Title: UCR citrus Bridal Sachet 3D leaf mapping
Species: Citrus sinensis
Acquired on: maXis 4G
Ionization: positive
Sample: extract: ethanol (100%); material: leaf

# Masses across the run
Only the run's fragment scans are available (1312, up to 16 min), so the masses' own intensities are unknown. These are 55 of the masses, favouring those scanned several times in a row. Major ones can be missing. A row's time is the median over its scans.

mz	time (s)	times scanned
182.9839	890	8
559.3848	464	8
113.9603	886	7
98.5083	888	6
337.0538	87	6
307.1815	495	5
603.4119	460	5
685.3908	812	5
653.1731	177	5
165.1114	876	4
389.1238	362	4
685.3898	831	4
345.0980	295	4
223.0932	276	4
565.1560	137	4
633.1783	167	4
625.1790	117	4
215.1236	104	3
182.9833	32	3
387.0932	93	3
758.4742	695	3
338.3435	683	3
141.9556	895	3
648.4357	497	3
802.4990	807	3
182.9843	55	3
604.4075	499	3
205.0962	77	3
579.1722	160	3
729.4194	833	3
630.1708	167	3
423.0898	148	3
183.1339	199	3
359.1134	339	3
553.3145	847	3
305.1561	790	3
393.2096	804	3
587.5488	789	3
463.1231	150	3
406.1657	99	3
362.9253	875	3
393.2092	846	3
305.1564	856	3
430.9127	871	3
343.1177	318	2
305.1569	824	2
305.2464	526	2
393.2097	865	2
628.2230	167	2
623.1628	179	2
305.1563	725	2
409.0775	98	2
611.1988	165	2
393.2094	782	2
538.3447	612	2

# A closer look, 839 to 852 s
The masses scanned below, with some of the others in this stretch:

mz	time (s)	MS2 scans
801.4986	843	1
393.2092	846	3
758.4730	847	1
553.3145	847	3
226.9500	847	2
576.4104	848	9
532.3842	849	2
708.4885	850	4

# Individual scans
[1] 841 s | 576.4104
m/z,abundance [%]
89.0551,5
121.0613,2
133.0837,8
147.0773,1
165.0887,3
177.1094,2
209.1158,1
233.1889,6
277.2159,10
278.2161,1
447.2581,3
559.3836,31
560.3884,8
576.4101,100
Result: [M+NH4]+ of C30H54O9, probably Anapoe-X-114, CC(C)(C)CC(C)(C)c1ccc(OCCOCCOCCOCCOCCOCCOCCOCCO)cc1. Likely class: Benzene and substituted derivatives.
Assigned peaks:
  209.1158 C12H17O3+
  277.2159 C18H29O2+ from *CCOCCOc1ccc(C(C)(C)CC(C)(C)C)cc1
  447.2581 C22H39O9+ from *c1ccc(OCCOCCOCCOCCOCCOCCOCCOCCO)cc1
  559.3836 C30H55O9+ loss of NH3
  576.4101 precursor
Ranked candidates for C30H54O9 [M+NH4]+:
  Anapoe-X-114, CC(C)(C)CC(C)(C)c1ccc(OCCOCCOCCOCCOCCOCCOCCOCCO)cc1 0.75
  CCCCCCCCc1ccc(OCCOCCOCCOCCOCCOCCOCCOCCO)cc1 0.04
  none of these 0.21

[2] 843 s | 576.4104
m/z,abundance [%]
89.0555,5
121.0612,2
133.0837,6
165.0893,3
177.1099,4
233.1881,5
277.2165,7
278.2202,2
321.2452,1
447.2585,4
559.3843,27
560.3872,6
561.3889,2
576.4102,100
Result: [M+NH4]+ of C30H54O9, probably Anapoe-X-114, CC(C)(C)CC(C)(C)c1ccc(OCCOCCOCCOCCOCCOCCOCCOCCO)cc1. Likely class: Benzene and substituted derivatives.
Assigned peaks:
  277.2165 C18H29O2+ from *CCOCCOc1ccc(C(C)(C)CC(C)(C)C)cc1
  447.2585 C22H39O9+ from *c1ccc(OCCOCCOCCOCCOCCOCCOCCOCCO)cc1
  559.3843 C30H55O9+ loss of NH3
  576.4102 precursor
Ranked candidates for C30H54O9 [M+NH4]+:
  Anapoe-X-114, CC(C)(C)CC(C)(C)c1ccc(OCCOCCOCCOCCOCCOCCOCCOCCO)cc1 0.75
  CCCCCCCCc1ccc(OCCOCCOCCOCCOCCOCCOCCOCCO)cc1 0.04
  none of these 0.21

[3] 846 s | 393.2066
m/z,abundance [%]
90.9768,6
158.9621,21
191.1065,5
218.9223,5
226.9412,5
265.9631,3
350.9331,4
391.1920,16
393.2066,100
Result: Tentative composition C16H34NaO9+. Another ion of the same compound would help confirm this.

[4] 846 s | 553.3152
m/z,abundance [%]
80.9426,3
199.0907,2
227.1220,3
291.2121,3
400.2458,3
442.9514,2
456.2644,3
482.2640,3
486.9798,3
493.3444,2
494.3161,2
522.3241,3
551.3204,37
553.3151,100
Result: Ion formula C28H50KO8+; adduct and structure open. Another ion of the same compound would help confirm this.

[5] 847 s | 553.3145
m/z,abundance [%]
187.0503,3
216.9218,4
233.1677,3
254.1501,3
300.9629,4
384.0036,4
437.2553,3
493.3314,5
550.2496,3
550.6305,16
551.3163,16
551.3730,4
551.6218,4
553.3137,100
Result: Tentative composition C28H50KO8+. Another ion of the same compound would help confirm this.

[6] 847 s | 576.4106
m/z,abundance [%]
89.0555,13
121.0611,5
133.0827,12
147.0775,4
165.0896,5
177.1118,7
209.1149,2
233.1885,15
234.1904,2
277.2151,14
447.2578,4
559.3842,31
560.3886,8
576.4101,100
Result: [M+NH4]+ of C30H54O9, probably Anapoe-X-114, CC(C)(C)CC(C)(C)c1ccc(OCCOCCOCCOCCOCCOCCOCCOCCO)cc1. Likely class: Benzene and substituted derivatives.
Assigned peaks:
  209.1149 C12H17O3+
  277.2151 C18H29O2+ from *CCOCCOc1ccc(C(C)(C)CC(C)(C)C)cc1
  447.2578 C22H39O9+ from *c1ccc(OCCOCCOCCOCCOCCOCCOCCOCCO)cc1
  559.3842 C30H55O9+ loss of NH3
  576.4101 precursor
Ranked candidates for C30H54O9 [M+NH4]+:
  Anapoe-X-114, CC(C)(C)CC(C)(C)c1ccc(OCCOCCOCCOCCOCCOCCOCCOCCO)cc1 0.75
  CCCCCCCCc1ccc(OCCOCCOCCOCCOCCOCCOCCOCCO)cc1 0.04
  none of these 0.21

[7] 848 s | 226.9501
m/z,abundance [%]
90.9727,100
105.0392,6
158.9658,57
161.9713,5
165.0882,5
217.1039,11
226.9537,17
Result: Likely salt cluster ion.

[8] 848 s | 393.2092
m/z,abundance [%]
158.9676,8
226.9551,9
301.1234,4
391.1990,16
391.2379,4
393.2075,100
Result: Tentative composition C16H34NaO9+. Another ion of the same compound would help confirm this.

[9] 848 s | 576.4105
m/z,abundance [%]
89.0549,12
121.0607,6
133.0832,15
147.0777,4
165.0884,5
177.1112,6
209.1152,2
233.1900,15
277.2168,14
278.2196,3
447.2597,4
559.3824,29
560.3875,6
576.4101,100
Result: [M+NH4]+ of C30H54O9, probably Anapoe-X-114, CC(C)(C)CC(C)(C)c1ccc(OCCOCCOCCOCCOCCOCCOCCOCCO)cc1. Likely class: Benzene and substituted derivatives.
Assigned peaks:
  209.1152 C12H17O3+
  277.2168 C18H29O2+ from *CCOCCOc1ccc(C(C)(C)CC(C)(C)C)cc1
  447.2597 C22H39O9+ from *c1ccc(OCCOCCOCCOCCOCCOCCOCCOCCO)cc1
  559.3824 C30H55O9+ loss of NH3
  576.4101 precursor
Ranked candidates for C30H54O9 [M+NH4]+:
  Anapoe-X-114, CC(C)(C)CC(C)(C)c1ccc(OCCOCCOCCOCCOCCOCCOCCOCCO)cc1 0.75
  CCCCCCCCc1ccc(OCCOCCOCCOCCOCCOCCOCCOCCO)cc1 0.04
  none of these 0.21

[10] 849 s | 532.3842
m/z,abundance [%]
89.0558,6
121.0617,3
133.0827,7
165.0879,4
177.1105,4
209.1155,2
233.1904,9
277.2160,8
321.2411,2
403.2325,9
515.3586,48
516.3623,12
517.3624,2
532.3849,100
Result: [M+NH4]+ of C28H50O8, probably CC(C)(C)CC(C)(C)c1ccc(OCCOCCOCCOCCOCCOCCOCCO)cc1. Likely class: Benzene and substituted derivatives.
Assigned peaks:
  277.2160 C18H29O2+ from *CCOCCOc1ccc(C(C)(C)CC(C)(C)C)cc1
  403.2325 C20H35O8+ from *c1ccc(OCCOCCOCCOCCOCCOCCOCCO)cc1
  515.3586 C28H51O8+ loss of NH3
  532.3849 precursor
Ranked candidates for C28H50O8 [M+NH4]+:
  CC(C)(C)CC(C)(C)c1ccc(OCCOCCOCCOCCOCCOCCOCCO)cc1 0.76
  CCCCCC(C)(C)c1ccc(OCCOCCOCCOCCOCCOCCOCCO)cc1 0.04
  none of these 0.20

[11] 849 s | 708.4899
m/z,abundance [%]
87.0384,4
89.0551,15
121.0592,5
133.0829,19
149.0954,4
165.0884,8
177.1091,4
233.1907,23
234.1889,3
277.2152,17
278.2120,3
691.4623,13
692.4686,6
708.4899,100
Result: C36H70NO12+; most likely C36H66O12 as [M+NH4]+. No structure assigned. Likely class: Benzene and substituted derivatives. A better scan would help confirm this.
Assigned peaks:
  149.0954 C10H13O+
  277.2152 C18H29O2+
  278.2120 C17H28NO2+
  691.4623 C36H67O12+ loss of NH3
  708.4899 precursor
Ranked candidates for C36H66O12 [M+NH4]+:
  Octoxynol-11, CC(C)(C)CC(C)(C)c1ccc(OCCOCCOCCOCCOCCOCCOCCOCCOCCOCCOCCO)cc1 0.39
  CCCCCCCCc1ccc(OCCOCCOCCOCCOCCOCCOCCOCCOCCOCCOCCO)cc1 0.12
  none of these 0.49

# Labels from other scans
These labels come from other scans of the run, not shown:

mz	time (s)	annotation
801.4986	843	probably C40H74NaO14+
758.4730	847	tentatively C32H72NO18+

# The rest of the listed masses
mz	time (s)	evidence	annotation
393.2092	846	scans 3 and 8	tentatively C16H34NaO9+
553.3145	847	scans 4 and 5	probably C28H50KO8+
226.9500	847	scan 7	probably a salt cluster ion
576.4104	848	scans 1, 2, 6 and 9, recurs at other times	likely Anapoe-X-114, C30H54O9 [M+NH4]+, usually a lab contaminant (perhaps background, or a peak's tail)
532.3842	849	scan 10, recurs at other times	likely CC(C)(C)CC(C)(C)c1ccc(OCCOCCOCCOCCOCCOCCOCCO)cc1, C28H50O8 [M+NH4]+, usually a lab contaminant (perhaps background, or a peak's tail)
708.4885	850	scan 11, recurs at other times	probably C36H66O12 [M+NH4]+ (perhaps background, or a peak's tail)